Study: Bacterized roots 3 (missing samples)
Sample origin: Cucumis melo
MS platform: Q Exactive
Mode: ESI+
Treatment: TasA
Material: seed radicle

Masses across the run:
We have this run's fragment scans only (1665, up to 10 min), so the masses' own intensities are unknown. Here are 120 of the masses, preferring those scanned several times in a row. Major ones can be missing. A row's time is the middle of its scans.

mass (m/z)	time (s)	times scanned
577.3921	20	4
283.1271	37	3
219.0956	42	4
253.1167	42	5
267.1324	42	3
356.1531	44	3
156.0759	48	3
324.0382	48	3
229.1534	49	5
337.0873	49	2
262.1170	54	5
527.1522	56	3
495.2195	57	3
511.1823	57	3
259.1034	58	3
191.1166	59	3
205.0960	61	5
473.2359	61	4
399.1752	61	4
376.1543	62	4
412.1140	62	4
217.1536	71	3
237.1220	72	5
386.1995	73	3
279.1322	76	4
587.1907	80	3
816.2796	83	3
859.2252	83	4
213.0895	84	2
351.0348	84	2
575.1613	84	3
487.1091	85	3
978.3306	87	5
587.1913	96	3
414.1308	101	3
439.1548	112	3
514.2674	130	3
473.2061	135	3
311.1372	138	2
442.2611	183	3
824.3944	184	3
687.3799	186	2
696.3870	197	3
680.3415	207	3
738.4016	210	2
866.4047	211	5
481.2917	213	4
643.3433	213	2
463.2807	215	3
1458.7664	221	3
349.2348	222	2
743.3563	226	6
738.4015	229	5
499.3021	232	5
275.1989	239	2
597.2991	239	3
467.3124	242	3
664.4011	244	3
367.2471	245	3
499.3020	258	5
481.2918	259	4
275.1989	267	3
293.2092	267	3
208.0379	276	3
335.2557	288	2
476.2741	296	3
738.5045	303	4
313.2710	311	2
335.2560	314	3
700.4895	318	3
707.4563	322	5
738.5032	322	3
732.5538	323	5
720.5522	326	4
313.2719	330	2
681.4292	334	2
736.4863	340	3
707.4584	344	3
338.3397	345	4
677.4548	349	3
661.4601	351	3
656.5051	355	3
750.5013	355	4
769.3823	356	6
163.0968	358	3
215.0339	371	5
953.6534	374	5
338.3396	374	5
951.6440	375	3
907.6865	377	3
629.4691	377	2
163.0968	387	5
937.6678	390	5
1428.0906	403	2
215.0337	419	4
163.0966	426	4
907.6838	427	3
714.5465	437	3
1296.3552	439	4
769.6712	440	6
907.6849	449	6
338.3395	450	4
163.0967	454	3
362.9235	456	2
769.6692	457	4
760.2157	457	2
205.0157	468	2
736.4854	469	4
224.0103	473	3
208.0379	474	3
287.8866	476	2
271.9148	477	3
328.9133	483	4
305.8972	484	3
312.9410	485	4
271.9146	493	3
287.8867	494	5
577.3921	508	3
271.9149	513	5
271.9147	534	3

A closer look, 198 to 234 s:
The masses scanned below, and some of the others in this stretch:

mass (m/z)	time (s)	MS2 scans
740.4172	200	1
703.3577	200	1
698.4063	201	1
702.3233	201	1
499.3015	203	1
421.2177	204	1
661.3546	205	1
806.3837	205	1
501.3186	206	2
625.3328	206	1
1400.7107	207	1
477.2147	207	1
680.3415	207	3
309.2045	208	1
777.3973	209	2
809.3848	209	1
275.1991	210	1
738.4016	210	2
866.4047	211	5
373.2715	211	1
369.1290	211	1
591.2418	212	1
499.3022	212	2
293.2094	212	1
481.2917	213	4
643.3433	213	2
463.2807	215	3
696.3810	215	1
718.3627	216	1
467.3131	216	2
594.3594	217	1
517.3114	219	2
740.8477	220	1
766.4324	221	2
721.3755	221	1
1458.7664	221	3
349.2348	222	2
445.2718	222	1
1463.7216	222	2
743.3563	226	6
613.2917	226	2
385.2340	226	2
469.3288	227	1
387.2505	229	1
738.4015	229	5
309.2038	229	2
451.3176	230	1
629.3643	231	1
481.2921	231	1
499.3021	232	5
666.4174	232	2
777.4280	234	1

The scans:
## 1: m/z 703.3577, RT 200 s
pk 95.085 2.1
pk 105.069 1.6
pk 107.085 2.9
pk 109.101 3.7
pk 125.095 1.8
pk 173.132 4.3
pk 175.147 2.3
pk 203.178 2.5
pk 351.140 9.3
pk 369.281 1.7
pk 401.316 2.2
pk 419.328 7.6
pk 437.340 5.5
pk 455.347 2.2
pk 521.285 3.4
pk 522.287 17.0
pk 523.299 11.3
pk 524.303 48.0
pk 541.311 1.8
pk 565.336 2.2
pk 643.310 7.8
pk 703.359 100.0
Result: Low-mass fragments fit 173.132 C13H17+, 109.101 C8H13+, 107.085 C8H11+. Formula: undetermined. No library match.

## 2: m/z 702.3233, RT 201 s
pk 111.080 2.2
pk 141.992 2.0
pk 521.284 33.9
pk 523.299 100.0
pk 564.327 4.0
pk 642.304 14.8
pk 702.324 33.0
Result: Tentative composition C35H53NNaO10S+.
Peak assignments:
  702.324: C35H53NNaO10S+ (precursor)
  642.304: C33H49NNaO8S+

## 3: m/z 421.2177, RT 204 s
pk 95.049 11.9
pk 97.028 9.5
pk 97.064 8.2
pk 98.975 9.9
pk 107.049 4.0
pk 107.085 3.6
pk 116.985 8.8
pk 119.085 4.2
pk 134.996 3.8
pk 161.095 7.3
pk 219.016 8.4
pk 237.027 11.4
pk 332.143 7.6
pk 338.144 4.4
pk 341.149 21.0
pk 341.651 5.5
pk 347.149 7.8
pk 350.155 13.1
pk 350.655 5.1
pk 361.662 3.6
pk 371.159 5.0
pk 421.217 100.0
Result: Low-mass fragments fit 119.085 C9H11+, 107.085 C8H11+, 107.049 C7H7O+, 97.064 C6H9O+, 97.028 C5H5O2+, 95.049 C6H7O+. Formula: undetermined. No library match.

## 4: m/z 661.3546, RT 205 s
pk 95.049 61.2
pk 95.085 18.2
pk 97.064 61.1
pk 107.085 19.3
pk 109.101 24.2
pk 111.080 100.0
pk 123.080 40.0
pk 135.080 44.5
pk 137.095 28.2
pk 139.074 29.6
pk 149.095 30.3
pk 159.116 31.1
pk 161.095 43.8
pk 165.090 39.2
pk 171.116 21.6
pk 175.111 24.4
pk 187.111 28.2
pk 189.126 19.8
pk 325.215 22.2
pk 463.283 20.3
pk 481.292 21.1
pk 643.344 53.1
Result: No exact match. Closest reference: 3-Epi-Isocucurbitacin D, CC(C)(O)C=CC(=O)C(C)(O)C1C(O)CC2(C)C3CC=C4C(CC(=O)C(O)C4(C)C)C3(C)C(=O)CC12C ([M+H-H2O]+ 499.3054), shifted by +162.0528 (+C6H10O5). That gives C36H53O11+. Likely change: a hexose added (glycoside). The link is tentative.
Peak assignments:
  643.344: C36H51O10+
  481.292: C30H41O5+
  463.283: C30H39O4+
  325.215: C22H29O2+
  189.126: C13H17O+
  187.111: C13H15O+
  175.111: C12H15O+
  171.116: C13H15+
  165.090: C10H13O2+
  161.095: C11H13O+
  159.116: C12H15+
  149.095: C10H13O+
  139.074: C8H11O2+
  137.095: C9H13O+
  135.080: C9H11O+
  123.080: C8H11O+
  111.080: C7H11O+
  109.101: C8H13+
  107.085: C8H11+
  97.064: C6H9O+
  95.085: C7H11+
  95.049: C6H7O+

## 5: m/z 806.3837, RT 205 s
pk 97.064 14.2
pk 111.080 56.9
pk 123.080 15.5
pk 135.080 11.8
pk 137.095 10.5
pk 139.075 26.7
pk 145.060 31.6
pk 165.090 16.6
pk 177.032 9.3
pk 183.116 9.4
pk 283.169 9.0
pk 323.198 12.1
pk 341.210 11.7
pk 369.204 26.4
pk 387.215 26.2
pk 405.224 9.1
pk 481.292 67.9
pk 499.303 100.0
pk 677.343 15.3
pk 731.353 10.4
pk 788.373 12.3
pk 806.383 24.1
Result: Losses from the precursor: H2O to 788.373, C2H5NO2 to 731.353, C5H7NO3 to 677.343. Low-mass fragments fit 145.060 C5H9N2O3+, 137.095 C9H13O+, 135.080 C9H11O+, 123.080 C8H11O+, 111.080 C7H11O+, 97.064 C6H9O+. Formula: undetermined. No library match.

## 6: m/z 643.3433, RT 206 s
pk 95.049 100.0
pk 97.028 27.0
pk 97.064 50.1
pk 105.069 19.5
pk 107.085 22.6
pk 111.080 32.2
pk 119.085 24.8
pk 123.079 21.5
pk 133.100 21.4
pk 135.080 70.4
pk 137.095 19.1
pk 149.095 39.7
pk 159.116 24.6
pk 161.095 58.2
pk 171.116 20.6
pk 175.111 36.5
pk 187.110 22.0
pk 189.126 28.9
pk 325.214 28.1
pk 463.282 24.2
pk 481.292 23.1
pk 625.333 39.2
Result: Ion formula C36H51O10+; adduct and structure open. Likely class: Steroids and steroid derivatives.
Peak assignments:
  625.333: C36H49O9+
  481.292: C30H41O5+
  463.282: C30H39O4+
  325.214: C22H29O2+
  189.126: C13H17O+
  187.110: C13H15O+
  175.111: C12H15O+
  171.116: C13H15+
  161.095: C11H13O+
  159.116: C12H15+
  149.095: C10H13O+
  137.095: C9H13O+
  135.080: C9H11O+
  133.100: C10H13+
  123.079: C8H11O+
  119.085: C9H11+
  111.080: C7H11O+
  107.085: C8H11+
  105.069: C8H9+
  97.064: C6H9O+
  97.028: C5H5O2+
  95.049: C6H7O+

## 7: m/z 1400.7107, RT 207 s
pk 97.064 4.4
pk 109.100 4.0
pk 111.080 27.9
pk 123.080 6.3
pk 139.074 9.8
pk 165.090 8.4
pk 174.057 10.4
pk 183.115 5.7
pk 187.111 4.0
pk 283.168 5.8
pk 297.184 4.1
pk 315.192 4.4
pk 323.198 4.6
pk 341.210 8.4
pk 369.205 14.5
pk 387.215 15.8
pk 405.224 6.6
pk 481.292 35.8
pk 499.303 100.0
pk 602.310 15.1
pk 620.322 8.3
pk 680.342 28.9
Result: Low-mass fragments fit 123.080 C8H11O+, 111.080 C7H11O+. Formula: undetermined. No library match.

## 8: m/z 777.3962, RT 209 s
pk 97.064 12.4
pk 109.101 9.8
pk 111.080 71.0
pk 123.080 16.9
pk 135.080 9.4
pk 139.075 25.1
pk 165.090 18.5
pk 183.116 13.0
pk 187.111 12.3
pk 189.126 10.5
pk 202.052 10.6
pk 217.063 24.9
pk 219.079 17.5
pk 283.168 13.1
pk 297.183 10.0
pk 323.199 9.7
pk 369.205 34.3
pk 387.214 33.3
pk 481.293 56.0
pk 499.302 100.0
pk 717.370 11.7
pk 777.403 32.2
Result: Low-mass fragments fit 135.080 C9H11O+, 123.080 C8H11O+, 111.080 C7H11O+, 109.101 C8H13+, 97.064 C6H9O+. Formula: undetermined. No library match.

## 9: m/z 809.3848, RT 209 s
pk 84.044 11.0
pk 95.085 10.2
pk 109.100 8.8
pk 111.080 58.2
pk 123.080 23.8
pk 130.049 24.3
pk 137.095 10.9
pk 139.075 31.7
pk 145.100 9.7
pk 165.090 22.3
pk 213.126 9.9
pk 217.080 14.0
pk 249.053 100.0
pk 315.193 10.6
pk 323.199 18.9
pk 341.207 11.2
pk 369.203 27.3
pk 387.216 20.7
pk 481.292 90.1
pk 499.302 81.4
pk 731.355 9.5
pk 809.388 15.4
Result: Low-mass fragments fit 145.100 C11H13+, 139.075 C8H11O2+, 130.049 C5H8NO3+, 123.080 C8H11O+, 111.080 C7H11O+, 109.100 C8H13+, 95.085 C7H11+, 84.044 C4H6NO+. Formula: undetermined. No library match.

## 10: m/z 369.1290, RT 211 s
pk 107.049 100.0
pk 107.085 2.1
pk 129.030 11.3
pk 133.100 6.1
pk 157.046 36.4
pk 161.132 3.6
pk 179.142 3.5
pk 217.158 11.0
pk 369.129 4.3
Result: Low-mass fragments fit 133.100 C10H13+, 107.049 C7H7O+. Tentative formulas, best first: C19H22NaO6+ 0.26. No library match.

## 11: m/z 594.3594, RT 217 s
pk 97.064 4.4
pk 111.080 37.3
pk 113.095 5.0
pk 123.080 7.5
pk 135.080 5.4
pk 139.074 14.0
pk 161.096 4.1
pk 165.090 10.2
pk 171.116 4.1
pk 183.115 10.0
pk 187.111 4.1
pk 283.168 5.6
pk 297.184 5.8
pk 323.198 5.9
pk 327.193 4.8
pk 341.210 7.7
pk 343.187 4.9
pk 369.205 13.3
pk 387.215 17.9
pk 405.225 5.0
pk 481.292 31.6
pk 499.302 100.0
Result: [M+NH4]+ of C32H48O9; a weak lead is CC(=O)OC(C)(C)C=CC(=O)C(C)(O)C1C(O)CC2(C)C3C(O)C=C4C(CC(O)C(O)C4(C)C)C3(C)C(=O)CC12C or something close to it. Likely class: Steroids and steroid derivatives.
Peak assignments:
  499.302: C30H43O6+
  481.292: C30H41O5+
  405.225: C23H33O6+
  387.215: C23H31O5+
  341.210: C22H29O3+
  327.193: C21H27O3+
  323.198: C22H27O2+
  297.184: C20H25O2+
  283.168: C19H23O2+
  187.111: C13H15O+
  183.115: C14H15+
  171.116: C13H15+
  165.090: C10H13O2+
  161.096: C11H13O+
  139.074: C8H11O2+
  135.080: C9H11O+
  123.080: C8H11O+
  113.095: C7H13O+
  111.080: C7H11O+
  97.064: C6H9O+
Ranked candidates for C32H48O9 [M+NH4]+:
  CC(=O)OC(C)(C)C=CC(=O)C(C)(O)C1C(O)CC2(C)C3C(O)C=C4C(CC(O)C(O)C4(C)C)C3(C)C(=O)CC12C, p=0.34
  CC(=O)OC1C(C(C)(O)C(=O)C=CC(C)(C)O)C2(C)CC(=O)C3(C)C4CC(O)C(O)C(C)(C)C4=CCC3C2(C)C1O, p=0.05
  CC(=O)OC(C)(C)C=CC(=O)C(C)(O)C1C(O)CC2(C)C3CC=C(C(C)C)C(CC(=O)CO)C3(CO)C(=O)CC12C, p=0.04
  CC(=O)OC1C(O)C(C(C)(O)C(=O)C=CC(C)(C)O)C2(C)CC(=O)C3(C)C4CC(O)C(O)C(C)(C)C4=CCC3C12C, p=0.04
  other, p=0.53

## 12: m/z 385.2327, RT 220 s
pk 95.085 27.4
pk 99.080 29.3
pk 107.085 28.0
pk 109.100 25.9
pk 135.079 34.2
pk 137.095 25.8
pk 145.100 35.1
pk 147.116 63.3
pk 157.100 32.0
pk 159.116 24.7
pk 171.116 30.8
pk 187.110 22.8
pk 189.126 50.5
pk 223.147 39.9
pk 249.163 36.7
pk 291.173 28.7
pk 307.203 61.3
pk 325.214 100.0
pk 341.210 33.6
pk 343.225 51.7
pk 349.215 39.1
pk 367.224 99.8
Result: Low-mass fragments fit 171.116 C13H15+, 159.116 C12H15+, 157.100 C12H13+, 147.116 C11H15+, 145.100 C11H13+, 109.100 C8H13+, 107.085 C8H11+, 99.080 C6H11O+, 95.085 C7H11+. Formula: undetermined. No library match.

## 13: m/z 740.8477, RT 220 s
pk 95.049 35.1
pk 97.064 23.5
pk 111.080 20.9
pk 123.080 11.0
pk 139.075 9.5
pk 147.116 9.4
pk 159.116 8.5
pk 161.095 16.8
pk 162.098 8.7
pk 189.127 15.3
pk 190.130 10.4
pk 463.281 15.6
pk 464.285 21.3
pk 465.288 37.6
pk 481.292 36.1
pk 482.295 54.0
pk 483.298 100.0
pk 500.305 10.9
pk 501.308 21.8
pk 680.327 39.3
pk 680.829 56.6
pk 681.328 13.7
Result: Losses from the precursor: C2H4O2 to 680.829. Low-mass fragments fit 159.116 C12H15+, 147.116 C11H15+, 123.080 C8H11O+, 111.080 C7H11O+, 97.064 C6H9O+, 95.049 C6H7O+. Formula: undetermined. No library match.

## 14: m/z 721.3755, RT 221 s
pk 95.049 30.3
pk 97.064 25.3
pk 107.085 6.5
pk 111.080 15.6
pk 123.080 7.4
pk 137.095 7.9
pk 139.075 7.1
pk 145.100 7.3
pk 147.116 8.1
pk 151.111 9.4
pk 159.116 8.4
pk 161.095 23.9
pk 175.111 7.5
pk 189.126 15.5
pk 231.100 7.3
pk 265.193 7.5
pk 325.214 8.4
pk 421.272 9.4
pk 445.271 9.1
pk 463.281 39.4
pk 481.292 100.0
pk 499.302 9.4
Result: [M+H]+ of Cucurbitacin B 2-O-beta-D-glucoside (C38H56O13); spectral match. CC(=O)OC(C)(C)C=CC(=O)C(C)(O)C1C(O)CC2(C)C3CC=C4C(CC(OC5OC(CO)C(O)C(O)C5O)C(=O)C4(C)C)C3(C)C(=O)CC12C Stereochemistry is not determined. Class: Steroids and steroid derivatives.
Peak assignments:
  499.302: C30H43O6+
  481.292: C30H41O5+
  463.281: C30H39O4+
  421.272: C28H37O3+
  325.214: C22H29O2+
  265.193: C20H25+
  231.100: C14H15O3+
  189.126: C13H17O+
  175.111: C12H15O+
  161.095: C11H13O+
  159.116: C12H15+
  151.111: C10H15O+
  147.116: C11H15+
  145.100: C11H13+
  139.075: C8H11O2+
  137.095: C9H13O+
  123.080: C8H11O+
  111.080: C7H11O+
  107.085: C8H11+
  97.064: C6H9O+
  95.049: C6H7O+

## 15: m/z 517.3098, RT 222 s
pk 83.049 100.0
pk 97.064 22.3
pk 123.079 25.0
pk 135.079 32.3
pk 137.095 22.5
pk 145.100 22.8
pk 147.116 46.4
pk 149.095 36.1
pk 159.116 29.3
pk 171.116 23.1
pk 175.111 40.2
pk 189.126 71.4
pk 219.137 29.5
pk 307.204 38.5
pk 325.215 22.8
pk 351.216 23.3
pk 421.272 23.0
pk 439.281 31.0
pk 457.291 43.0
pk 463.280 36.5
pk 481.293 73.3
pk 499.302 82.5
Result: [M+H]+ of C30H44O7; a weak lead is Cucurbitacin D, CC(C)(O)C=CC(=O)C(C)(O)C1C(O)CC2(C)C3CC=C4C(CC(O)C(=O)C4(C)C)C3(C)C(=O)CC12C or something close to it. Likely class: Steroids and steroid derivatives.
Peak assignments:
  499.302: C30H43O6+
  481.293: C30H41O5+
  463.280: C30H39O4+
  457.291: C28H41O5+
  439.281: C28H39O4+
  421.272: C28H37O3+
  351.216: C20H31O5+
  325.215: C22H29O2+
  307.204: C22H27O+
  219.137: C14H19O2+
  189.126: C13H17O+
  175.111: C12H15O+
  171.116: C13H15+
  159.116: C12H15+
  149.095: C10H13O+
  147.116: C11H15+
  145.100: C11H13+
  137.095: C9H13O+
  135.079: C9H11O+
  123.079: C8H11O+
  97.064: C6H9O+
  83.049: C5H7O+
Ranked candidates for C30H44O7 [M+H]+:
  Cucurbitacin D, CC(C)(O)C=CC(=O)C(C)(O)C1C(O)CC2(C)C3CC=C4C(CC(O)C(=O)C4(C)C)C3(C)C(=O)CC12C, p=0.22
  other, p=0.78

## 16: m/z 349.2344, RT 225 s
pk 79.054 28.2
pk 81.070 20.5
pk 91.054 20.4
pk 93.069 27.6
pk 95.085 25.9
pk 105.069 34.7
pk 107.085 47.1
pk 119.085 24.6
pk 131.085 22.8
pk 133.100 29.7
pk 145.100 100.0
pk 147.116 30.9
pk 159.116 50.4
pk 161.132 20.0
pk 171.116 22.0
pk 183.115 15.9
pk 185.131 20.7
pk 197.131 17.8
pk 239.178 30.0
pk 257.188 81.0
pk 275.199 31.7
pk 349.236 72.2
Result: A weak lead: MG 18:4;O, C21H34O5, [M+H-H2O]+.
Peak assignments:
  349.236: C21H33O4+ (precursor)
  275.199: C18H27O2+
  257.188: C18H25O+
  239.178: C18H23+
  185.131: C14H17+
  183.115: C14H15+
  171.116: C13H15+
  161.132: C12H17+
  159.116: C12H15+
  147.116: C11H15+
  145.100: C11H13+
  133.100: C10H13+
  131.085: C10H11+
  119.085: C9H11+
  107.085: C8H11+
  105.069: C8H9+
  95.085: C7H11+
  93.069: C7H9+
  91.054: C7H7+
  81.070: C6H9+
  79.054: C6H7+

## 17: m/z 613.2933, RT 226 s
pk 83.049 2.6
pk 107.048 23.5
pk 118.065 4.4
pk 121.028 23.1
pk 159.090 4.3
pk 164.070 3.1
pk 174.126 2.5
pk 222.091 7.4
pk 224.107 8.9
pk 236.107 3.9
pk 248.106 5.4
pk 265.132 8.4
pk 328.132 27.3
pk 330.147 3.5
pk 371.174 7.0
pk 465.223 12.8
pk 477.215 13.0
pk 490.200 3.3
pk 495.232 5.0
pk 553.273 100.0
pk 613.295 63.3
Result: Losses from the precursor: C2H4O2 to 553.273. Low-mass fragments fit 107.048 C7H7O+. Formula: undetermined. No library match.

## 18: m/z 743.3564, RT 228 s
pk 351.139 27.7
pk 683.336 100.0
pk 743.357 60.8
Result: Appears at about the same time as scan 14, and the two masses fit one molecule, C38H56O13, as [M+H]+ there and [M+Na]+ here. [M+Na]+ of C38H56O13; probably Cucurbitacin B 2-O-beta-D-glucoside, CC(=O)OC(C)(C)C=CC(=O)C(C)(O)C1C(O)CC2(C)C3CC=C4C(CC(OC5OC(CO)C(O)C(O)C5O)C(=O)C4(C)C)C3(C)C(=O)CC12C or a near isomer. Likely class: Steroids and steroid derivatives.
Peak assignments:
  743.357: C38H56NaO13+ (precursor)
  683.336: C36H52NaO11+
  351.139: C16H24NaO7+
Ranked candidates for C38H56O13 [M+Na]+:
  Cucurbitacin B 2-O-beta-D-glucoside, CC(=O)OC(C)(C)C=CC(=O)C(C)(O)C1C(O)CC2(C)C3CC=C4C(CC(OC5OC(CO)C(O)C(O)C5O)C(=O)C4(C)C)C3(C)C(=O)CC12C, p=0.49
  CC(=O)OC(C)(C)C=CC(=O)C(C)(O)C1C(OC2OC(CO)C(O)C(O)C2O)CC2(C)C3CC=C4C(CC(O)C(=O)C4(C)C)C3(C)C(=O)CC12C, p=0.05
  CC(=O)OC(C)(C)C=CC(=O)C(C)(O)C1C(O)CC2(C)C3CC=C4C(CC5OC6OC(CO)C(O)C(O)C6OC5(O)C4(C)C)C3(C)C(=O)CC12C, p=0.05
  other, p=0.41

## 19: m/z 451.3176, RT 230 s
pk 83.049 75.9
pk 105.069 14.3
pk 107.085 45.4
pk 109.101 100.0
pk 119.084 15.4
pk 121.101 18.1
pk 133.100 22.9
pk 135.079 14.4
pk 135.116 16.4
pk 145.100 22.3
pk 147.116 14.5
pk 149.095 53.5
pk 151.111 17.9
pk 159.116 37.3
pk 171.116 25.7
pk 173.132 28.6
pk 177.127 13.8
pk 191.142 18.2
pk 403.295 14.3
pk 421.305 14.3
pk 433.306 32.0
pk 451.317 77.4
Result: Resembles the [M+H]+ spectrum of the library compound (CC1(C(=O)O)CCC2(C)CCC3(C)C(=C2C1)CC(=O)C1C2(C)CCC(=O)C(C)(C)C2CCC13C, m/z 469.3312); the precursor differs by -H2O. That gives C30H43O3+. The formula is firmer than the structure.
Peak assignments:
  451.317: C30H43O3+ (precursor)
  433.306: C30H41O2+
  177.127: C12H17O+
  173.132: C13H17+
  171.116: C13H15+
  159.116: C12H15+
  149.095: C10H13O+
  147.116: C11H15+
  145.100: C11H13+
  135.116: C10H15+
  135.079: C9H11O+
  133.100: C10H13+
  121.101: C9H13+
  119.084: C9H11+
  109.101: C8H13+
  107.085: C8H11+
  105.069: C8H9+
  83.049: C5H7O+

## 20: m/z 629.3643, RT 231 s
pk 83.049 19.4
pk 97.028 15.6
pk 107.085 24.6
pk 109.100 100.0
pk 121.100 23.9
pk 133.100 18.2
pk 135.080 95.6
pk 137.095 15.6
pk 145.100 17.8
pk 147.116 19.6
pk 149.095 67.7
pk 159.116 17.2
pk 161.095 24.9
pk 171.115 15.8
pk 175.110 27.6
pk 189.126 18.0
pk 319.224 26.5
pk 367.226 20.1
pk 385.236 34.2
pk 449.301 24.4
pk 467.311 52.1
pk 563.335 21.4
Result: Tentative composition C36H53O9+.
Peak assignments:
  563.335: C35H47O6+
  467.311: C30H43O4+
  449.301: C30H41O3+
  385.236: C24H33O4+
  367.226: C24H31O3+
  319.224: C20H31O3+
  189.126: C13H17O+
  175.110: C12H15O+
  171.115: C13H15+
  161.095: C11H13O+
  159.116: C12H15+
  149.095: C10H13O+
  147.116: C11H15+
  145.100: C11H13+
  137.095: C9H13O+
  135.080: C9H11O+
  133.100: C10H13+
  121.100: C9H13+
  109.100: C8H13+
  107.085: C8H11+
  97.028: C5H5O2+
  83.049: C5H7O+

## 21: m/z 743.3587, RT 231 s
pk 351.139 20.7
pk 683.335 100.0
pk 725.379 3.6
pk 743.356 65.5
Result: Elutes with scan 14, and the two masses fit one molecule, C38H56O13, as [M+H]+ there and [M+Na]+ here. [M+Na]+ of C38H56O13; a weak lead is Cucurbitacin B 2-O-beta-D-glucoside, CC(=O)OC(C)(C)C=CC(=O)C(C)(O)C1C(O)CC2(C)C3CC=C4C(CC(OC5OC(CO)C(O)C(O)C5O)C(=O)C4(C)C)C3(C)C(=O)CC12C or something close to it. Likely class: Steroids and steroid derivatives.
Peak assignments:
  743.356: C38H56NaO13+ (precursor)
  683.335: C36H52NaO11+
  351.139: C16H24NaO7+

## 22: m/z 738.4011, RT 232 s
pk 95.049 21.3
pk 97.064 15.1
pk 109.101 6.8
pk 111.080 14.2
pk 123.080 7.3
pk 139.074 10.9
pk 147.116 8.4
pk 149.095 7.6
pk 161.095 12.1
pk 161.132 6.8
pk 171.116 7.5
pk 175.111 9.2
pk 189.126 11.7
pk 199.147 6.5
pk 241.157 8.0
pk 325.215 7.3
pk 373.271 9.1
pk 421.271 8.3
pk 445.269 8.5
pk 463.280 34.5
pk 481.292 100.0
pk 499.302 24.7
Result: Level 3: C38H56O13 | [M+NH4]+ | Cucurbitacin B 2-O-beta-D-glucoside or isomer | CC(=O)OC(C)(C)C=CC(=O)C(C)(O)C1C(O)CC2(C)C3CC=C4C(CC(OC5OC(CO)C(O)C(O)C5O)C(=O)C4(C)C)C3(C)C(=O)CC12C. Belongs to Steroids and steroid derivatives.
Peak assignments:
  481.292: C30H41O5+
  421.271: C28H37O3+
  325.215: C22H29O2+
  241.157: C17H21O+
  199.147: C15H19+
  189.126: C13H17O+
  175.111: C12H15O+
  171.116: C13H15+
  161.132: C12H17+
  161.095: C11H13O+
  149.095: C10H13O+
  147.116: C11H15+
  139.074: C8H11O2+
  123.080: C8H11O+
  111.080: C7H11O+
  109.101: C8H13+
  97.064: C6H9O+
  95.049: C6H7O+

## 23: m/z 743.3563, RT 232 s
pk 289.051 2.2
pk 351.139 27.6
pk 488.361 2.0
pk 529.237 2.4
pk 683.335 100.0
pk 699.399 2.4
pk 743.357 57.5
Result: Elutes with scan 14, and the two masses fit one molecule, C38H56O13, as [M+H]+ there and [M+Na]+ here. [M+Na]+ of C38H56O13; probably Cucurbitacin B 2-O-beta-D-glucoside, CC(=O)OC(C)(C)C=CC(=O)C(C)(O)C1C(O)CC2(C)C3CC=C4C(CC(OC5OC(CO)C(O)C(O)C5O)C(=O)C4(C)C)C3(C)C(=O)CC12C or a near isomer. Likely class: Steroids and steroid derivatives.
Peak assignments:
  743.357: C38H56NaO13+ (precursor)
  683.335: C36H52NaO11+
  351.139: C16H24NaO7+
Ranked candidates for C38H56O13 [M+Na]+:
  Cucurbitacin B 2-O-beta-D-glucoside, CC(=O)OC(C)(C)C=CC(=O)C(C)(O)C1C(O)CC2(C)C3CC=C4C(CC(OC5OC(CO)C(O)C(O)C5O)C(=O)C4(C)C)C3(C)C(=O)CC12C, p=0.49
  CC(=O)OC(C)(C)C=CC(=O)C(C)(O)C1C(OC2OC(CO)C(O)C(O)C2O)CC2(C)C3CC=C4C(CC(O)C(=O)C4(C)C)C3(C)C(=O)CC12C, p=0.05
  CC(=O)OC(C)(C)C=CC(=O)C(C)(O)C1C(O)CC2(C)C3CC=C4C(CC5OC6OC(CO)C(O)C(O)C6OC5(O)C4(C)C)C3(C)C(=O)CC12C, p=0.05
  other, p=0.41

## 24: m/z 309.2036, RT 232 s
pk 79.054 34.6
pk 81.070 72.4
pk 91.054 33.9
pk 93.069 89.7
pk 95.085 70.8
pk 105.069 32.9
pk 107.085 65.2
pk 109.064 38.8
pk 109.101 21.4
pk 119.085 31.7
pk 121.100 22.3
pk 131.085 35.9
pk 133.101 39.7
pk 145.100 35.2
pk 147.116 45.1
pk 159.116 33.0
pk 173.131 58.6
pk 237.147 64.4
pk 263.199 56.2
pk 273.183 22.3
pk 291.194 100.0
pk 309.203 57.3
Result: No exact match. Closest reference: FA 18:2;O3 ([M+H-2H2O]+ 293.2111), shifted by +15.9949 (+O). That gives C18H29O4+. The link is tentative.
Peak assignments:
  309.203: C18H29O4+ (precursor)
  291.194: C18H27O3+
  273.183: C18H25O2+
  263.199: C17H27O2+
  173.131: C13H17+
  159.116: C12H15+
  147.116: C11H15+
  145.100: C11H13+
  133.101: C10H13+
  131.085: C10H11+
  121.100: C9H13+
  119.085: C9H11+
  109.101: C8H13+
  109.064: C7H9O+
  107.085: C8H11+
  105.069: C8H9+
  95.085: C7H11+
  93.069: C7H9+
  91.054: C7H7+
  81.070: C6H9+
  79.054: C6H7+

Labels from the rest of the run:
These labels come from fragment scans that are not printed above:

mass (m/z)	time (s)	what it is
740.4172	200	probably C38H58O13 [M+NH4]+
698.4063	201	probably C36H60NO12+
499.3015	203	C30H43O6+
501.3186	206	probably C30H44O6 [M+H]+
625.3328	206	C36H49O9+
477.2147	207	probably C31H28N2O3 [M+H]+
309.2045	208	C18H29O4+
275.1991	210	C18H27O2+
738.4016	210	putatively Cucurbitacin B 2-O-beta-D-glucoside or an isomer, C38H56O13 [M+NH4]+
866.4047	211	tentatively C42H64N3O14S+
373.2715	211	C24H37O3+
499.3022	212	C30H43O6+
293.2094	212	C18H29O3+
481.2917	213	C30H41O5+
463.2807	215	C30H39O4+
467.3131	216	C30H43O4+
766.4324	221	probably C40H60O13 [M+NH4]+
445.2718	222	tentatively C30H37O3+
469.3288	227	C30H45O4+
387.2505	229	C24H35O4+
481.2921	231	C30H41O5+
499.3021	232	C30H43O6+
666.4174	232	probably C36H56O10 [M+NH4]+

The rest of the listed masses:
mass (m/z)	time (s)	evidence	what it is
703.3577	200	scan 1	unlabelled
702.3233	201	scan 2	tentatively C35H53NNaO10S+
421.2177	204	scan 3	unlabelled
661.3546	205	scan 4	C36H53O11+
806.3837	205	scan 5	unlabelled
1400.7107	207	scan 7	unlabelled
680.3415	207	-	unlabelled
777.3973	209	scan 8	unlabelled
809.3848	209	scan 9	unlabelled
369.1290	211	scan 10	unlabelled
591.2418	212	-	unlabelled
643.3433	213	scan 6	C36H51O10+
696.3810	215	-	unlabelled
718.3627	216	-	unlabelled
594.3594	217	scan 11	tentatively CC(=O)OC(C)(C)C=CC(=O)C(C)(O)C1C(O)CC2(C)C3C(O)C=C4C(CC(O)C(O)C4(C)C)C3(C)C(=O)CC12C or an isomer, C32H48O9 [M+NH4]+
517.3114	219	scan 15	tentatively Cucurbitacin D or an isomer, C30H44O7 [M+H]+
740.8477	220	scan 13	unlabelled
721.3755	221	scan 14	putatively Cucurbitacin B 2-O-beta-D-glucoside or an isomer, C38H56O13 [M+H]+
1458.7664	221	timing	probably [2M+NH4]+ of the molecule that gives 721.3755 (putatively Cucurbitacin B 2-O-beta-D-glucoside or an isomer)
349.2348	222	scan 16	tentatively MG 18:4;O, C21H34O5 [M+H-H2O]+
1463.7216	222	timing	probably [2M+Na]+ of the molecule that gives 721.3755 (putatively Cucurbitacin B 2-O-beta-D-glucoside or an isomer)
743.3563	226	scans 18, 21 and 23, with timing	probably [M+Na]+ of the molecule that gives 721.3755 (putatively Cucurbitacin B 2-O-beta-D-glucoside or an isomer)
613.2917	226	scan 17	unlabelled
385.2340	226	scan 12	unlabelled
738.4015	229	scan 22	tentatively Cucurbitacin B 2-O-beta-D-glucoside or an isomer, C38H56O13 [M+NH4]+
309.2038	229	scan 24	C18H29O4+
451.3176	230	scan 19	C30H43O3+
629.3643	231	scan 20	tentatively C36H53O9+
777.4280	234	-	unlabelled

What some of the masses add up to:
- At 221 s, 4 masses probably come from one molecule, putatively Cucurbitacin B 2-O-beta-D-glucoside or an isomer (C38H56O13): 721.3755 [M+H]+, 743.3563 [M+Na]+, 1463.7216 [2M+Na]+ and 1458.7664 [2M+NH4]+.